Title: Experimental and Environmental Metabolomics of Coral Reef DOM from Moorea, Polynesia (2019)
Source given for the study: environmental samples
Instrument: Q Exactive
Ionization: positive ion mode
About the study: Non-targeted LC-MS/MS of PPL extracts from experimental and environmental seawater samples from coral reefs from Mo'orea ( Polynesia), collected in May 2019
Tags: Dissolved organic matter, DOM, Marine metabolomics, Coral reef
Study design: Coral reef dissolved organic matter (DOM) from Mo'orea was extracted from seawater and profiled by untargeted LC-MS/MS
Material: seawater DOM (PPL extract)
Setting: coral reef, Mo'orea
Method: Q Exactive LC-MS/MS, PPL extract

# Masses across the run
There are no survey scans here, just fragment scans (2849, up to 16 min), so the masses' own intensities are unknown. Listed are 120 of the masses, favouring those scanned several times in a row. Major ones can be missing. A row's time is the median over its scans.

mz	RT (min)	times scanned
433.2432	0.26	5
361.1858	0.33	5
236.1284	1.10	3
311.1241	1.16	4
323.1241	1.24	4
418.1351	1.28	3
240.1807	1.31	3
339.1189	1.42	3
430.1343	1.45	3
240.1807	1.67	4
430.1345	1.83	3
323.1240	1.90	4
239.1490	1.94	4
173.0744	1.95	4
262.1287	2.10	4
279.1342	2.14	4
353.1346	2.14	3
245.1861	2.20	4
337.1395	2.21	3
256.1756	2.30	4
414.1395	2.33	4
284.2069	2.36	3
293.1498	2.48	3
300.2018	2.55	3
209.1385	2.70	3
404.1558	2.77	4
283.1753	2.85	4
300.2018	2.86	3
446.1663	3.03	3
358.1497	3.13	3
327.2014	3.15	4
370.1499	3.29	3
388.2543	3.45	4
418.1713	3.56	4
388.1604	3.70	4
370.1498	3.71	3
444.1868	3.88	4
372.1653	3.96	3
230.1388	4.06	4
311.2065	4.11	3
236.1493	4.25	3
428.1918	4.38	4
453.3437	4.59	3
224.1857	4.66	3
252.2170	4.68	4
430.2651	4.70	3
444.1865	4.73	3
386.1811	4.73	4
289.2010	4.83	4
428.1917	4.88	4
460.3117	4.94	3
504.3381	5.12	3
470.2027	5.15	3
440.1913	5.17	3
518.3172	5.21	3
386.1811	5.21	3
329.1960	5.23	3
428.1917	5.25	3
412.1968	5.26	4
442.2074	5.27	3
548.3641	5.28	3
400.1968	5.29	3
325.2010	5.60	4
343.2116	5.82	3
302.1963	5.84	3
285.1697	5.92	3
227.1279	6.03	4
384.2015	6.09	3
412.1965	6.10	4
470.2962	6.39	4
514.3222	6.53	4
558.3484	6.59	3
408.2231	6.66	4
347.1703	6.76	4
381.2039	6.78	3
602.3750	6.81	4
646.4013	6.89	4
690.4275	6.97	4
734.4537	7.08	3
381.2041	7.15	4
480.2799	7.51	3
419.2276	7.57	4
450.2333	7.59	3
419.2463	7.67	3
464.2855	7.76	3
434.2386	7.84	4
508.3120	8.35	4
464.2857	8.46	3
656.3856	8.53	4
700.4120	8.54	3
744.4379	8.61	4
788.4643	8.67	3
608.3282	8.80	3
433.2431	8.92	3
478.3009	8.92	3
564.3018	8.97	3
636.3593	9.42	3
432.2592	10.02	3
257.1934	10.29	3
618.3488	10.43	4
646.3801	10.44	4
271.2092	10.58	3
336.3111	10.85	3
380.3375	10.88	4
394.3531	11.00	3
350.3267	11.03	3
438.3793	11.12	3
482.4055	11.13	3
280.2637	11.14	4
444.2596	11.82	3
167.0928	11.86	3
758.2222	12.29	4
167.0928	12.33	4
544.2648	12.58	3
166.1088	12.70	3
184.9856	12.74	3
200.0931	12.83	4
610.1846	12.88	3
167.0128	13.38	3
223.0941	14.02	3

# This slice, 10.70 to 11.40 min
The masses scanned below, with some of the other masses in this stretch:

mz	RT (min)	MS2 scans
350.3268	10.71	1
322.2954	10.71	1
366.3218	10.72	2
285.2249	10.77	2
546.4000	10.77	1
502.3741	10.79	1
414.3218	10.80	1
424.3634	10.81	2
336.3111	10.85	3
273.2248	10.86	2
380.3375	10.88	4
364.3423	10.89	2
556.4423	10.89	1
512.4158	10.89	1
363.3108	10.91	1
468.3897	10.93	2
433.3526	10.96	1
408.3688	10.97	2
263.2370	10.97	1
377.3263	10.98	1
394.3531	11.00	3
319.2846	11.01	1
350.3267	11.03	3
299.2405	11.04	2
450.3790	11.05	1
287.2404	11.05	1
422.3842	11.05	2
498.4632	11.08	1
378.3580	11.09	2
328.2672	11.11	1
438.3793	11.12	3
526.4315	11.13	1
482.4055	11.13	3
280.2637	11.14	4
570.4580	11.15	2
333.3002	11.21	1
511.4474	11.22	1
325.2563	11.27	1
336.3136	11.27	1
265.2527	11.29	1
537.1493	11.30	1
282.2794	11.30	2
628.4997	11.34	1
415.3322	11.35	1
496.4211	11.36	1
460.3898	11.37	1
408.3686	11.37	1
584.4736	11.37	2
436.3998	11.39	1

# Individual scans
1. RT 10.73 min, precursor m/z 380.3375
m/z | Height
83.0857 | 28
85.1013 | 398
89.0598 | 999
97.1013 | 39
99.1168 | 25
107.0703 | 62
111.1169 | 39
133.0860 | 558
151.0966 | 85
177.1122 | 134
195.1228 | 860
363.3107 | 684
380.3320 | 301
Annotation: Mass differences fit NH3 to 363.3107. Likely 3,6,9,12-Tetraoxatetracosan-1-ol, CCCCCCCCCCCCOCCOCCOCCOCCO or a close isomer (C20H42O5, [M+NH4]+).

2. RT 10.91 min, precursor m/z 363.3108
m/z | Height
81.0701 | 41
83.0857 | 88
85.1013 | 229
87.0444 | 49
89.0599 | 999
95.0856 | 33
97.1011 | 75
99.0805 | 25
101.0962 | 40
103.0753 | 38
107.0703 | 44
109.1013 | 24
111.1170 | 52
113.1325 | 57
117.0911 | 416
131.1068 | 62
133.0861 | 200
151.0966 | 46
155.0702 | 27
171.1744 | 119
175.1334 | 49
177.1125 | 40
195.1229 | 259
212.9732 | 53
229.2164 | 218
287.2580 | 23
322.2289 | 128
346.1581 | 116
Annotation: Elutes with scan 1, and the two masses fit one molecule, C20H42O5, as [M+NH4]+ there and [M+H]+ here. So this ion is probably C20H43O5+.

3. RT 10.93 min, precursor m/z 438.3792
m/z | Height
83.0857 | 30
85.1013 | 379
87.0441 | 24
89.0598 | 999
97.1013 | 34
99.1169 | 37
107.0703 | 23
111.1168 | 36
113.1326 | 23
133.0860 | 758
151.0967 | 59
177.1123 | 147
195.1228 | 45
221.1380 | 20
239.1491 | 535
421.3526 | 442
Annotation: Likely formula C23H48O6 ([M+NH4]+, ion C23H52NO6+).

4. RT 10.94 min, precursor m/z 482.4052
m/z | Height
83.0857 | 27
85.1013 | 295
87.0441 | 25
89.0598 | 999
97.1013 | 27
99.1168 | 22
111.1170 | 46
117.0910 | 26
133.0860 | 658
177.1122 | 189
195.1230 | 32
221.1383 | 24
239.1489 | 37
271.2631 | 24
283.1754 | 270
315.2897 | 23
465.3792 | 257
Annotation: Likely formula C25H52O7 ([M+NH4]+, ion C25H56NO7+).

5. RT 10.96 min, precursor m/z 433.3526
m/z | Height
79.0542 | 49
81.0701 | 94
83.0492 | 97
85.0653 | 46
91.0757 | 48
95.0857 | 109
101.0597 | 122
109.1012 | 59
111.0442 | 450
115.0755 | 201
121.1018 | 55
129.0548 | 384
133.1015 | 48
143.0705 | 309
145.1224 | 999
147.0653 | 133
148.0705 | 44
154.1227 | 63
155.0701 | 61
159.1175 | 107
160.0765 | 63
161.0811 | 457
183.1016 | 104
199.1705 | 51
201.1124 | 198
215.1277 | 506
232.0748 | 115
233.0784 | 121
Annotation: Ion formula C24H49O6+; adduct and structure open.

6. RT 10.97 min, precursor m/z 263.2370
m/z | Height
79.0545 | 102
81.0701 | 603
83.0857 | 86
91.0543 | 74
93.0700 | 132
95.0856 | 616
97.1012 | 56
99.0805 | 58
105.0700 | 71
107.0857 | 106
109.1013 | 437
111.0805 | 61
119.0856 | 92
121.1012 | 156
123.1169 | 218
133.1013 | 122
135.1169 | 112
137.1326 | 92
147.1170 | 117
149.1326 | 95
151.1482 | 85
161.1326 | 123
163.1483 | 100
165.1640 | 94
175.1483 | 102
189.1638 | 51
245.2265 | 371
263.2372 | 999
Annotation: Fragments: 109.1013 C8H13+, 95.0856 C7H11+, 81.0701 C6H9+. Ion formula C18H31O+; adduct and structure open.

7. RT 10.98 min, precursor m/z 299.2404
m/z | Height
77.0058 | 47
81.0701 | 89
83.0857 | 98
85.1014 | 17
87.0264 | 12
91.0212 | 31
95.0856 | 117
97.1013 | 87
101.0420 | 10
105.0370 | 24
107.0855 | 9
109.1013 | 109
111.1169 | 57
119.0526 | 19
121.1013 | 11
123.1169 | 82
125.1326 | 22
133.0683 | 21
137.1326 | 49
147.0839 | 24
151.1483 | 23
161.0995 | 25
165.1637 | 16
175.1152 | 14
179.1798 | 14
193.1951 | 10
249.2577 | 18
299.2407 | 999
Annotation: Assigned product ions: 123.1169 C9H15+, 109.1013 C8H13+, 97.1013 C7H13+, 95.0856 C7H11+, 83.0857 C6H11+, 81.0701 C6H9+. Likely formula C18H34OS ([M+H]+, ion C18H35OS+).

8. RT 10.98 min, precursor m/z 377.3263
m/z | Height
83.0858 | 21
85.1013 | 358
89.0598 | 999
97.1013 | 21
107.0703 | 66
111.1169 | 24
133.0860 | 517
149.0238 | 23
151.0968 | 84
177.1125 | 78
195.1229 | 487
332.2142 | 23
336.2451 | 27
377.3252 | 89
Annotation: Ion formula C21H45O5+; adduct and structure open.

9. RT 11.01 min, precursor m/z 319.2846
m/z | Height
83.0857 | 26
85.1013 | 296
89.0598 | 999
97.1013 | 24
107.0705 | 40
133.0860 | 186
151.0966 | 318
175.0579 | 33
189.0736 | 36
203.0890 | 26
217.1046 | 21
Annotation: C18H38O4, [M+H]+: Triethylene Glycol Monododecyl Ether or an isomer (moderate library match). CCCCCCCCCCCCOCCOCCOCCO The spectrum does not place double bonds or branches.

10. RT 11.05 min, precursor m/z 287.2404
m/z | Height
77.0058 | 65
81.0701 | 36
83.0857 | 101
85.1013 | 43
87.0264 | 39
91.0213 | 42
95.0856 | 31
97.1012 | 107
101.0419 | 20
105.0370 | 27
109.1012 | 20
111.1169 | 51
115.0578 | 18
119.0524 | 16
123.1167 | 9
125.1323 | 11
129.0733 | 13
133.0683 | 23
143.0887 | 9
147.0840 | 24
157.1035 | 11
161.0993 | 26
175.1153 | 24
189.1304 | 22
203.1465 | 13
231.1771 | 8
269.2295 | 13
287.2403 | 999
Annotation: Likely formula C17H34OS ([M+H]+, ion C17H35OS+).

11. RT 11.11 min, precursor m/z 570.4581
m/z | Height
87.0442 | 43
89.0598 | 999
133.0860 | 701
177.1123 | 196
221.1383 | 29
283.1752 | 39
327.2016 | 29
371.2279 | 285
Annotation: Likely formula C29H60O9 ([M+NH4]+, ion C29H64NO9+).
Chance of each structure for C29H60O9 [M+NH4]+:
- 26% CCCCCCCCCCCC(C)OCCOCCOCCOCCOCCOCCOCCOCCO
- 14% CCCCCCCCCCCCCOCCOCCOCCOCCOCCOCCOCCOCCO
- 4% CCCCCCCCCCC(CC)OCCOCCOCCOCCOCCOCCOCCOCCO (in silico)
- 3% CCCCCCC(CCCCCC)OCCOCCOCCOCCOCCOCCOCCOCCO (in silico)
- 53% not listed

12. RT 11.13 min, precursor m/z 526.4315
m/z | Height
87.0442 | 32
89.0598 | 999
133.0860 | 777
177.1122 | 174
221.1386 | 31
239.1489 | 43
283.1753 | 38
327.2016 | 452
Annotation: Assigned ions: 327.2016 C14H31O8+, 239.1489 C10H23O6+. Likely formula C27H56O8 ([M+NH4]+, ion C27H60NO8+).
Chance of each structure for C27H56O8 [M+NH4]+:
- 19% CCCCCCCCCCCCCOCCOCCOCCOCCOCCOCCOCCO
- 10% CCCCCCCCCCCC(C)OCCOCCOCCOCCOCCOCCOCCO (in silico)
- 71% not listed

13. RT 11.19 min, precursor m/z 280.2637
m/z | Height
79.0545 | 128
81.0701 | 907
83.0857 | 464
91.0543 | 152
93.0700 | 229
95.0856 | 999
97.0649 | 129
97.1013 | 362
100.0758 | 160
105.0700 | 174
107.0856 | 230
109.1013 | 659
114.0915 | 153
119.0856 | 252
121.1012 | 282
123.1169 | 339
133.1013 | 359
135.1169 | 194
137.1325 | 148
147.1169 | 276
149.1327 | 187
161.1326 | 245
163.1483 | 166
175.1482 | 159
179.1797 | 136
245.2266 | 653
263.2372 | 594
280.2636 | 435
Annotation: Ion formula C18H34NO+; adduct and structure open.

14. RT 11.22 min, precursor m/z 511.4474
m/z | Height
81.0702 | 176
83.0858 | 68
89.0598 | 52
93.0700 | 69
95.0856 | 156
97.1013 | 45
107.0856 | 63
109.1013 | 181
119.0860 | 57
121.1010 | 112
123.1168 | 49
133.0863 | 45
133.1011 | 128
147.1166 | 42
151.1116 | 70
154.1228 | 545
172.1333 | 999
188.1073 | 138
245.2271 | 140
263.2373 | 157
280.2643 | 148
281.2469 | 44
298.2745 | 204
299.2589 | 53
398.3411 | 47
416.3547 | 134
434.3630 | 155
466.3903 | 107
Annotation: Ion formula C30H59N2O4+; adduct and structure open.

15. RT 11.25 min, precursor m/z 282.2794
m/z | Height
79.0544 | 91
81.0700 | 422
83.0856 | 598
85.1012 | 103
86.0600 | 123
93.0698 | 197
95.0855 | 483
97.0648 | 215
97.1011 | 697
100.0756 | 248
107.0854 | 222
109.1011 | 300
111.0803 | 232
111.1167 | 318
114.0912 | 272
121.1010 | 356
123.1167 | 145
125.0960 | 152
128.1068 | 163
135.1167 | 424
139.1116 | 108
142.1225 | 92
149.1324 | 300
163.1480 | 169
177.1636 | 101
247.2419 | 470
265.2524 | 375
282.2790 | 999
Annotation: Peaks explained: 97.1011 C7H13+, 95.0855 C7H11+, 83.0856 C6H11+. Ion formula C18H36NO+; adduct and structure open. Likely class: Fatty Acyls.

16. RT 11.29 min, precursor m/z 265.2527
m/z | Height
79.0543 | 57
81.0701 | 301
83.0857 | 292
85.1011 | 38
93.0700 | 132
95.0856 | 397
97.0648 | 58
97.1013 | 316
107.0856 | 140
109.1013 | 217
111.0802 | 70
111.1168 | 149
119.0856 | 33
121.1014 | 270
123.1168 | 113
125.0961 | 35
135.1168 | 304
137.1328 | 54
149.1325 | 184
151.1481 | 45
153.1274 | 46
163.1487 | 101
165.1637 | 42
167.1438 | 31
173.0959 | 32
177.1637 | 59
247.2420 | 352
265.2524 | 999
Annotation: Ion formula C18H33O+; adduct and structure open.

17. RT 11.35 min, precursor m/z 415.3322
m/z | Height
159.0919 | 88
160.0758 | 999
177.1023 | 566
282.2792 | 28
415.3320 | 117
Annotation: Ion formula C26H43N2O2+; adduct and structure open.

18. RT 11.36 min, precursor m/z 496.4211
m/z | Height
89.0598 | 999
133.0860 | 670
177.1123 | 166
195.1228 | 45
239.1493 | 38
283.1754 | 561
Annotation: Peaks explained: 283.1754 C12H27O7+, 195.1228 C8H19O5+. Likely formula C26H54O7 ([M+NH4]+, ion C26H58NO7+).

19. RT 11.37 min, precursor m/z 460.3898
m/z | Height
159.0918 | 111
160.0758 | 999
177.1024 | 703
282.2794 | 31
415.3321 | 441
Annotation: Fragment formulas: 415.3321 C26H43N2O2+, 177.1024 C10H13N2O+, 160.0758 C10H10NO+, 159.0918 C10H11N2+. Ion formula C28H50N3O2+; adduct and structure open.

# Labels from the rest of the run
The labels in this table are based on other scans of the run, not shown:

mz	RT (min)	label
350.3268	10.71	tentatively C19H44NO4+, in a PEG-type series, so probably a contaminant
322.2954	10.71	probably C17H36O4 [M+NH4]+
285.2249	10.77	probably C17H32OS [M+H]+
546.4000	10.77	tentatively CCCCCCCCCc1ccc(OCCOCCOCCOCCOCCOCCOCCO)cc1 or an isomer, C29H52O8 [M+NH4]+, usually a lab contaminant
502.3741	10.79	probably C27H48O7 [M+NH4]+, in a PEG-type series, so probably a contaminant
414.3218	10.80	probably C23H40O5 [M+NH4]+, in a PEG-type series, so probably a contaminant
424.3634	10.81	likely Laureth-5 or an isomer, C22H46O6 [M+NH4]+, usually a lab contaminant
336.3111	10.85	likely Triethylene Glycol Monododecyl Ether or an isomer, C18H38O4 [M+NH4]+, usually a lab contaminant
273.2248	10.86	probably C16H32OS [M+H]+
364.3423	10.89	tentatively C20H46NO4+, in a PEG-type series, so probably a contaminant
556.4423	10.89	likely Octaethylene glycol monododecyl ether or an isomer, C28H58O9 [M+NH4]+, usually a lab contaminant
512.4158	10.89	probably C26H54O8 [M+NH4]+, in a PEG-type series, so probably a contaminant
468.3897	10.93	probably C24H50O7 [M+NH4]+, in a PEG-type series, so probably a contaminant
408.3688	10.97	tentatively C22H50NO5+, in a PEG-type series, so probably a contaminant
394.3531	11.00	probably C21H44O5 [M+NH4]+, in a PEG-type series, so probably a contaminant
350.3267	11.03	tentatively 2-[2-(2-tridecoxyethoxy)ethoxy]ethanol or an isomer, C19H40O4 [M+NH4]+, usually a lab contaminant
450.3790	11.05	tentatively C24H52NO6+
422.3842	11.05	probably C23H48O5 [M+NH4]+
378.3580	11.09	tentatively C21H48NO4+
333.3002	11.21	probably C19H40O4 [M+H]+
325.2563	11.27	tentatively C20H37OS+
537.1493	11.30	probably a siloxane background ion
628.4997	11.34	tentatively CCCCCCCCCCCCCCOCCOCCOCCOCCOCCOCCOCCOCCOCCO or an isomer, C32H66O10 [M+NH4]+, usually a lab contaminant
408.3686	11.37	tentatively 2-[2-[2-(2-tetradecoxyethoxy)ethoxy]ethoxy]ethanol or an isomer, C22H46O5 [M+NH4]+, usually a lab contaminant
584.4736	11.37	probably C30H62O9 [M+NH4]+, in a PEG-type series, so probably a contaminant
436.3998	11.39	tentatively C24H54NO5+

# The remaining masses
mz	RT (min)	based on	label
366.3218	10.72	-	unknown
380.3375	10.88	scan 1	likely 3,6,9,12-Tetraoxatetracosan-1-ol or an isomer, C20H42O5 [M+NH4]+, usually a lab contaminant
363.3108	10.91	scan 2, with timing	probably [M+H]+ of the molecule that gives 380.3375 (likely 3,6,9,12-Tetraoxatetracosan-1-ol or an isomer), usually a lab contaminant
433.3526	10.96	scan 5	C24H49O6+
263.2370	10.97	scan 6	C18H31O+
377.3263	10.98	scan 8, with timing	probably [M+H]+ of the molecule that gives 394.3531 (C21H44O5), in a PEG-type series, so probably a contaminant
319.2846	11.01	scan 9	tentatively Triethylene Glycol Monododecyl Ether or an isomer, C18H38O4 [M+H]+, usually a lab contaminant
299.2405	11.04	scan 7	probably C18H34OS [M+H]+
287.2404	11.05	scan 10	probably C17H34OS [M+H]+
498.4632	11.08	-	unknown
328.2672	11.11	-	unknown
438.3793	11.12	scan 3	probably C23H48O6 [M+NH4]+, in a PEG-type series, so probably a contaminant
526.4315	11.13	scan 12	probably C27H56O8 [M+NH4]+, in a PEG-type series, so probably a contaminant
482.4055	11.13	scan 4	probably C25H52O7 [M+NH4]+, in a PEG-type series, so probably a contaminant
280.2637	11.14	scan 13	C18H34NO+
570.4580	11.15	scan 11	probably C29H60O9 [M+NH4]+, in a PEG-type series, so probably a contaminant
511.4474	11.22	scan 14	C30H59N2O4+
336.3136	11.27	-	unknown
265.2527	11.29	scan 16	C18H33O+
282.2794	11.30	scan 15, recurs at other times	C18H36NO+ (perhaps background, or a peak's tail)
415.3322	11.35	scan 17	C26H43N2O2+
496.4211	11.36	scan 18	probably C26H54O7 [M+NH4]+, in a PEG-type series, so probably a contaminant
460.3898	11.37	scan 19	C28H50N3O2+

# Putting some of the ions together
- At 10.88 min, 2 masses probably come from one molecule, likely 3,6,9,12-Tetraoxatetracosan-1-ol or an isomer (C20H42O5), usually a lab contaminant: 380.3375 [M+NH4]+ and 363.3108 [M+H]+.
- At 11.00 min, 2 masses probably come from one molecule, C21H44O5, in a PEG-type series, so probably a contaminant: 394.3531 [M+NH4]+ and 377.3263 [M+H]+.